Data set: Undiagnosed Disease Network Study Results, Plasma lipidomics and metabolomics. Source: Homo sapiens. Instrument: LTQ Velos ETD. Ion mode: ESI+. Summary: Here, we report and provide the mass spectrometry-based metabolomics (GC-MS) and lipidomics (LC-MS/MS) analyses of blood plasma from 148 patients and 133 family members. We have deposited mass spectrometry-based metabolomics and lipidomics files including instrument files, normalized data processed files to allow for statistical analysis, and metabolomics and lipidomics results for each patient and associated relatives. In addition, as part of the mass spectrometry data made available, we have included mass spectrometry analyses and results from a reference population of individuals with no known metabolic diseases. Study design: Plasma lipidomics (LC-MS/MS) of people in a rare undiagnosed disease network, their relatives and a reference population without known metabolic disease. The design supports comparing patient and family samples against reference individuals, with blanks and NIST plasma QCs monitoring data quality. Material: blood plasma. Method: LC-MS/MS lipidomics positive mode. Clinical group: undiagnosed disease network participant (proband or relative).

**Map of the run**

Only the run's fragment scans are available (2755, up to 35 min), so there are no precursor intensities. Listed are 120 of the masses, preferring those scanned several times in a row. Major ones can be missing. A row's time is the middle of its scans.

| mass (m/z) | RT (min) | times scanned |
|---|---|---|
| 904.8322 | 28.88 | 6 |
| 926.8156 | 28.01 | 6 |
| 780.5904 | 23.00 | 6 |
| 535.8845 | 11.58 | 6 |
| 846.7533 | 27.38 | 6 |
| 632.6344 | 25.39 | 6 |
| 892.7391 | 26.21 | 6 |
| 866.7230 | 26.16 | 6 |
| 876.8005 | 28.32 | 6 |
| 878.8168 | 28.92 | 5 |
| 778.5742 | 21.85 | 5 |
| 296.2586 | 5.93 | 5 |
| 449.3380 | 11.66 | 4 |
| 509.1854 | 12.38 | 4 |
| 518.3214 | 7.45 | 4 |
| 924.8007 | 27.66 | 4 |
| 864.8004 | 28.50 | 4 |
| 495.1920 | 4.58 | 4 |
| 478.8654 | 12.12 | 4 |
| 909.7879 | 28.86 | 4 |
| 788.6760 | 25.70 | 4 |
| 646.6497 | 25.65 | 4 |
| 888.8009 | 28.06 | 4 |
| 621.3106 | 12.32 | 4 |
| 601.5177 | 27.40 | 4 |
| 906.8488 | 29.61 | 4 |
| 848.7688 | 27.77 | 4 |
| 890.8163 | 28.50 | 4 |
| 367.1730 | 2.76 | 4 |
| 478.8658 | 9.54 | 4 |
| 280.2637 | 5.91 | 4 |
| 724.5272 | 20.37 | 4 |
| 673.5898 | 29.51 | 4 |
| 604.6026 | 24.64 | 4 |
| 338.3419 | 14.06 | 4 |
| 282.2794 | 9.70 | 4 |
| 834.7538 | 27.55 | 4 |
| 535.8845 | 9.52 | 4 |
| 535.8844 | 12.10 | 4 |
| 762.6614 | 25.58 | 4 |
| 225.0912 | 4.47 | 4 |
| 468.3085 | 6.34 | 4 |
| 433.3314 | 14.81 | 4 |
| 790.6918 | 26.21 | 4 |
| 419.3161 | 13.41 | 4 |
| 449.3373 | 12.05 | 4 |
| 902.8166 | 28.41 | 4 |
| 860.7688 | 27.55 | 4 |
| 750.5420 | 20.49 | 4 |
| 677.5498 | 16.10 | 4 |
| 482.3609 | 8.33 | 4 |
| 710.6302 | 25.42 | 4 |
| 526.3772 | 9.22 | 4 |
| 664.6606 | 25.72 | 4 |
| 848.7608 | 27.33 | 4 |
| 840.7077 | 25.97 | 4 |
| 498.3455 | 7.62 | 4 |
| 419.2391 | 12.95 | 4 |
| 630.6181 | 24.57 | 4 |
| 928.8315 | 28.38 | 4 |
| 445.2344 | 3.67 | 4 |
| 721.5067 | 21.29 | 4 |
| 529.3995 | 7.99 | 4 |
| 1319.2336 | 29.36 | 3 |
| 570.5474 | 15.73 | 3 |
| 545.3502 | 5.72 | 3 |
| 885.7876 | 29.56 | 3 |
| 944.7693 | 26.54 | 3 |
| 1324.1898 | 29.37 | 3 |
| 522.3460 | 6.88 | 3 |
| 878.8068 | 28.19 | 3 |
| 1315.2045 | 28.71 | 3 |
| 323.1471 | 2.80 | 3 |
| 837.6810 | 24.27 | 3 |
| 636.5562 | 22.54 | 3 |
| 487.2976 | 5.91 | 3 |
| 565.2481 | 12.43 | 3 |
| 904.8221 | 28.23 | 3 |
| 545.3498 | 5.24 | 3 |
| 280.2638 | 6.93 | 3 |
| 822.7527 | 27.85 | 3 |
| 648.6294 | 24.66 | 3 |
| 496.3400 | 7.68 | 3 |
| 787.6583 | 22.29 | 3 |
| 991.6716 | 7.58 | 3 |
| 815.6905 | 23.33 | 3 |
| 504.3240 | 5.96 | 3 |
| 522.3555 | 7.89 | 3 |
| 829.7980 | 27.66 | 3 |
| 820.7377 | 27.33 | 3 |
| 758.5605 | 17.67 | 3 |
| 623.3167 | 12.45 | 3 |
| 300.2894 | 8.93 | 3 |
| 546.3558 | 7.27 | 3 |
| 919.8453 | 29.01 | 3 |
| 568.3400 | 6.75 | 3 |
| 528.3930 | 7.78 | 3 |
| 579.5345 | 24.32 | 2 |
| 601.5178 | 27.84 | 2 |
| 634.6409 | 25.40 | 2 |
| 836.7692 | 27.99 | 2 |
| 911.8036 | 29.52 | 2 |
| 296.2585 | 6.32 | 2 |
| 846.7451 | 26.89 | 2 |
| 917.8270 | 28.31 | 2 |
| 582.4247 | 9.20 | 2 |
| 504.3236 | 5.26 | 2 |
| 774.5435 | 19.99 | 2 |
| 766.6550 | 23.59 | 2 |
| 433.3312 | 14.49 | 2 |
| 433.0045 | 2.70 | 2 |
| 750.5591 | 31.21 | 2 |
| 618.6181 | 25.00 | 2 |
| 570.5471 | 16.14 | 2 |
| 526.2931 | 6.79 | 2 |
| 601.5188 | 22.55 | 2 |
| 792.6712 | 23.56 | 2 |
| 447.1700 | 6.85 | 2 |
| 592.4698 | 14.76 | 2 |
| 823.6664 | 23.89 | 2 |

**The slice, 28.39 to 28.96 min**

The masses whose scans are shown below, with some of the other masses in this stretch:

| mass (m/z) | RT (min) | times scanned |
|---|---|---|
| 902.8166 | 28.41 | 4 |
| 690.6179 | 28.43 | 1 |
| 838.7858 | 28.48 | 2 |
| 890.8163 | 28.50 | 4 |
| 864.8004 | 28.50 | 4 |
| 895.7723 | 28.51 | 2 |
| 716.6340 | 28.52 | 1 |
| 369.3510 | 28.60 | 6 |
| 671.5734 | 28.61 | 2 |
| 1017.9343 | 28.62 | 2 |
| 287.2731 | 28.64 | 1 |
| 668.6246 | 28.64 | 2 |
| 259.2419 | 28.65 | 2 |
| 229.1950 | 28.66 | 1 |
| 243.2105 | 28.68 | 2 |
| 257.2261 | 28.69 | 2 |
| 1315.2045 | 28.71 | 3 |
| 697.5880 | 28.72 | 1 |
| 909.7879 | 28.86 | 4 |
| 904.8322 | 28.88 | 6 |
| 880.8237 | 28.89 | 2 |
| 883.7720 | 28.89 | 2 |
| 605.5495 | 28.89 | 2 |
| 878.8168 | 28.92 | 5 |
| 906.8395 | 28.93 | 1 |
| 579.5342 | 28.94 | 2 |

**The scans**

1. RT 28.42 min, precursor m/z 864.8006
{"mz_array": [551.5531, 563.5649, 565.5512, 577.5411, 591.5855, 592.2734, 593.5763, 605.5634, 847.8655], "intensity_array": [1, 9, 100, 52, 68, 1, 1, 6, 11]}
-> Tentative composition C54H106NO6+. This scan alone may not settle the call.

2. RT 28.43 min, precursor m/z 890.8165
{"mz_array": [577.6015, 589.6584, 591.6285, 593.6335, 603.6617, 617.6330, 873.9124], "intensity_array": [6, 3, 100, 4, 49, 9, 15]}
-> Tentative composition C56H108NO6+. This scan alone may not settle the call.

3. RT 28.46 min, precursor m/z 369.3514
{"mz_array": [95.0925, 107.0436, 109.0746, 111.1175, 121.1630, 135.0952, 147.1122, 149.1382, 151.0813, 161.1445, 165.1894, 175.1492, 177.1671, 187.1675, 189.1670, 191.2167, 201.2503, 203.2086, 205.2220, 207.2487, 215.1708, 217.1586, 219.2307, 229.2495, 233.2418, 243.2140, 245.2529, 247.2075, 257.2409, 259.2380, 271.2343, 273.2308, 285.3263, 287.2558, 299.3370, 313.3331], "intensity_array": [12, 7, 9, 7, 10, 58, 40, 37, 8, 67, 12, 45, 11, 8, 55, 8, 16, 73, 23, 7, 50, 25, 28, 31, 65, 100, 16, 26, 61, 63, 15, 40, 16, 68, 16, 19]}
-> Tentative composition C27H45+. This scan alone may not settle the call. Some main peaks are unassigned, so the spectrum may be mixed.

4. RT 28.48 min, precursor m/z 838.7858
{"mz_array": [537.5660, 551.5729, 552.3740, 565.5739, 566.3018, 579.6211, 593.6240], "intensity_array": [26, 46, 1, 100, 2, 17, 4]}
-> Tentative composition C52H104NO6+. This scan alone may not settle the call.

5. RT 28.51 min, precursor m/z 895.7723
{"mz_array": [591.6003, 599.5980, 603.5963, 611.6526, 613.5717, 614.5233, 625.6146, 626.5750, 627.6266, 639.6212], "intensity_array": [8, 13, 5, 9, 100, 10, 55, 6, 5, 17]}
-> The ion is C56H104NaO6+. This scan alone may not settle the call.

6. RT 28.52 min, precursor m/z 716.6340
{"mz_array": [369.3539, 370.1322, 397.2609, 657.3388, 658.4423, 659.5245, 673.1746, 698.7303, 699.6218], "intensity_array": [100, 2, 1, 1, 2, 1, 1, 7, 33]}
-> Fragments are those of a cholesteryl ester. Mass fits CE 22:5, C49H78O2, as [M+NH4]+.

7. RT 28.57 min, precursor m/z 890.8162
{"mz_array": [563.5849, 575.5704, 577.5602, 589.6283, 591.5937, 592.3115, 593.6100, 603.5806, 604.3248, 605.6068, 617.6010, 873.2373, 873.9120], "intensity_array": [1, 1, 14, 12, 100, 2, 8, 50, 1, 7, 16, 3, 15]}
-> Tentative composition C56H108NO6+. This scan alone may not settle the call. Estimated probability 0.78.
Fragment ions:
589.6283 C41H81O+

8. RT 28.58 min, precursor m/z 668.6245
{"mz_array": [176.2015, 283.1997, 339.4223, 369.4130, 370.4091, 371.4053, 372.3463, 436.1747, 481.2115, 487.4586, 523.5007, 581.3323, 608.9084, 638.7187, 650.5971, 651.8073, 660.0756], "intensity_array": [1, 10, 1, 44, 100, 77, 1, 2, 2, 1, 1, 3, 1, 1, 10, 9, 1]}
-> Tentative composition C45H80NO2+. What was isolated is the M+2 isotope of that ion.

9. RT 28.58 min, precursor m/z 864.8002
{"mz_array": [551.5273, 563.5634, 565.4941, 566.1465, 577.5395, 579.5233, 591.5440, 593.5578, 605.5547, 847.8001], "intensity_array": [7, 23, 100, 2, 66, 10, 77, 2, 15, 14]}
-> Tentative composition C54H106NO6+. This scan alone may not settle the call.

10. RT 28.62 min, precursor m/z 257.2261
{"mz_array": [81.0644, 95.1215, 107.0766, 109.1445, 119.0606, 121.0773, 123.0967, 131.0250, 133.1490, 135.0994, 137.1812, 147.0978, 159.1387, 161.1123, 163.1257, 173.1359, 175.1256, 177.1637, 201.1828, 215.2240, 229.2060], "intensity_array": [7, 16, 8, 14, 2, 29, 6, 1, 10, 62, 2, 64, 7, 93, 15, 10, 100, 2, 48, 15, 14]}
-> The ion is C19H29+. This scan alone may not settle the call. Some main peaks are unassigned, so the spectrum may be mixed.

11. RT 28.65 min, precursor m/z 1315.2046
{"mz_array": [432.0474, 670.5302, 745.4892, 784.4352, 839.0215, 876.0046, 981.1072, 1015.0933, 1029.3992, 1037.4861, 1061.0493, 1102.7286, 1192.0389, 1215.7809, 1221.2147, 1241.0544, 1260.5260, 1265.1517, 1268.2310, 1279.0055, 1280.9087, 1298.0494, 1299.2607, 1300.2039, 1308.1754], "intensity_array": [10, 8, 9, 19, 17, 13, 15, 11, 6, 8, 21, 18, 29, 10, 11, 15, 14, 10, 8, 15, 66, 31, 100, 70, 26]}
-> The ion is C90H156NO4+. This ion alone may not settle the call. Some main peaks are unassigned, so the spectrum may be mixed.

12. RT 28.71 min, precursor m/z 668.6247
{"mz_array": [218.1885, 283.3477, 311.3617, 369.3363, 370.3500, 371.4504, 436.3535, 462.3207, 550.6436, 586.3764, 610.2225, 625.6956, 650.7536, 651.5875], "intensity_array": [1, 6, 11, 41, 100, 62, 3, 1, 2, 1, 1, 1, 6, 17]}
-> Tentative composition C45H80NO2+. What was isolated is the M+2 isotope of that ion.

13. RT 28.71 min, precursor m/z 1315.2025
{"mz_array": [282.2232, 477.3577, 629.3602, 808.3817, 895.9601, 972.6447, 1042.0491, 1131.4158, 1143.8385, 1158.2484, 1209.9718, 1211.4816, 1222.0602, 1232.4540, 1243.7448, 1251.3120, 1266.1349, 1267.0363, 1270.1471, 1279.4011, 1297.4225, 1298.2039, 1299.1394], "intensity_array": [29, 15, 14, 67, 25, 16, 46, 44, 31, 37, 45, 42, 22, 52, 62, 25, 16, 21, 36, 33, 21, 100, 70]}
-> The ion is C90H156NO4+. This ion alone may not settle the call. Some main peaks are unassigned, so the spectrum may be mixed.

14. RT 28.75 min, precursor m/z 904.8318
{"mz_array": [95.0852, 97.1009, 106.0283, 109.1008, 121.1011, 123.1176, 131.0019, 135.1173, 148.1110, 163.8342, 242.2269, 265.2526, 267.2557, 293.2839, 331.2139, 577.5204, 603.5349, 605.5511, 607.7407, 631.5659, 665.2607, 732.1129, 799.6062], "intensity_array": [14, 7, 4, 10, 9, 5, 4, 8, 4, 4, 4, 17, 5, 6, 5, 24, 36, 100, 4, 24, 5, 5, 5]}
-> Level 3: TG 54:2 | C57H106O6 | [M+NH4]+.
Fragment ions:
631.5659 C41H75O4+
605.5511 C39H73O4+
603.5349 C39H71O4+
577.5204 C37H69O4+
293.2839 C20H37O+
265.2526 C18H33O+
135.1173 C10H15+
123.1176 C9H15+
121.1011 C9H13+
109.1008 C8H13+
106.0283 C6H4NO+
97.1009 C7H13+
95.0852 C7H11+

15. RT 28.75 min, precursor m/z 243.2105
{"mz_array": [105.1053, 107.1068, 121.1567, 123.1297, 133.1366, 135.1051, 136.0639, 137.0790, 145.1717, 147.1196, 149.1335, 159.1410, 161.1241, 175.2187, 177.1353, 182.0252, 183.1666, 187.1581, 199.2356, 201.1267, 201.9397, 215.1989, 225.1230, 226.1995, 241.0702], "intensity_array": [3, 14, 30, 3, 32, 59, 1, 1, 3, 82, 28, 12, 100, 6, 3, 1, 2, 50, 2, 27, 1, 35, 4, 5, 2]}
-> The ion is C18H27+. This scan alone may not settle the call. Some main peaks are unassigned, so the spectrum may be mixed.

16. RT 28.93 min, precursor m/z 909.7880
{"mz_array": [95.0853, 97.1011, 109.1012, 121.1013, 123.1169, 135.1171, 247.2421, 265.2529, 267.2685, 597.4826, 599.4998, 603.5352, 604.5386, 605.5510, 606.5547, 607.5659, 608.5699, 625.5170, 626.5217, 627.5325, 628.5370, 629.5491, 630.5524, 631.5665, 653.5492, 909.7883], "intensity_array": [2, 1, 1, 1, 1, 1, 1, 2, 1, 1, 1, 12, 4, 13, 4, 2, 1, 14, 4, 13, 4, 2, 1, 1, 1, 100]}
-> Appears at about the same time as scan 14, and together they fit one molecule, C57H106O6, as [M+NH4]+ there and [M+Na]+ here. The ion is then C57H106NaO6+.
Fragment ions:
909.7883 C57H106NaO6+ (precursor)
653.5492 C41H74NaO4+
631.5665 C41H75O4+
627.5325 C39H72NaO4+
625.5170 C39H70NaO4+
605.5510 C39H73O4+
603.5352 C39H71O4+
599.4998 C37H68NaO4+
267.2685 C18H35O+
265.2529 C18H33O+
135.1171 C10H15+
123.1169 C9H15+
121.1013 C9H13+
109.1012 C8H13+
97.1011 C7H13+
95.0853 C7H11+

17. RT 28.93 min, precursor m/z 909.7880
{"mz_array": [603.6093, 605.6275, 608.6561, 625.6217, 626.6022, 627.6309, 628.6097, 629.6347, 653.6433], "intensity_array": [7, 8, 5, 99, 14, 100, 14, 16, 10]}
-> Elutes with scan 14, and the two masses fit one molecule, C57H106O6, as [M+NH4]+ there and [M+Na]+ here. That would make the ion C57H106NaO6+.

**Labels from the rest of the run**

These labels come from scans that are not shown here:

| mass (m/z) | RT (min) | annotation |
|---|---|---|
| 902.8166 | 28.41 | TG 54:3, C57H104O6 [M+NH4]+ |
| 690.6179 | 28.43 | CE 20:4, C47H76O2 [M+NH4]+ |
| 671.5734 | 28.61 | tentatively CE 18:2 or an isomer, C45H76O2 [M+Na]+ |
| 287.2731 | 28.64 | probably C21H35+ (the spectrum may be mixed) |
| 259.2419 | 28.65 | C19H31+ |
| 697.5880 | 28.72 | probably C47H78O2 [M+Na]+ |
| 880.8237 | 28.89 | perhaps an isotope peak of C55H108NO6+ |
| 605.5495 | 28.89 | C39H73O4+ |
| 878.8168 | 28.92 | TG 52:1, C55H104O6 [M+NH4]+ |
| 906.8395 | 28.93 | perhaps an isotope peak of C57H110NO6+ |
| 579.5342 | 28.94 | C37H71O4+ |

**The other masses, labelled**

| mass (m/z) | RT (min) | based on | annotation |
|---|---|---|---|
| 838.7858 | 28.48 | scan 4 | tentatively C52H104NO6+ |
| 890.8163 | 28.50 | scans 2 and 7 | tentatively C56H108NO6+ |
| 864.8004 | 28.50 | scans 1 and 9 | tentatively C54H106NO6+ |
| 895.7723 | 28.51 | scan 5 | probably C56H104NaO6+ |
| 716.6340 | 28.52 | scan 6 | CE 22:5, C49H78O2 [M+NH4]+ |
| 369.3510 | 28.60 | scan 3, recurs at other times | tentatively C27H45+ (the spectrum may be mixed) (perhaps background, or a peak's tail) |
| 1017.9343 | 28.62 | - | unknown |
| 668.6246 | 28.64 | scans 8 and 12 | perhaps an isotope peak of C45H80NO2+ |
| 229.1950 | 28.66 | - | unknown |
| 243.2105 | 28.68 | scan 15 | probably C18H27+ (the spectrum may be mixed) |
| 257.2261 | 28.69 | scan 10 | probably C19H29+ (the spectrum may be mixed) |
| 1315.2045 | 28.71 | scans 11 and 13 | probably C90H156NO4+ (the spectrum may be mixed) |
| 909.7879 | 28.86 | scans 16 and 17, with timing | probably [M+Na]+ of the molecule that gives 904.8322 (TG 54:2) |
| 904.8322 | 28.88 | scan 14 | TG 54:2, C57H106O6 [M+NH4]+ |
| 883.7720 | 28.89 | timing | probably [M+Na]+ of the molecule that gives 878.8168 (TG 52:1) |

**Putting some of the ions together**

- At 28.88 min, 2 masses probably come from one molecule, TG 54:2 (C57H106O6): 904.8322 [M+NH4]+ and 909.7879 [M+Na]+.
- At 28.92 min, 2 masses probably come from one molecule, TG 52:1 (C55H104O6): 878.8168 [M+NH4]+ and 883.7720 [M+Na]+.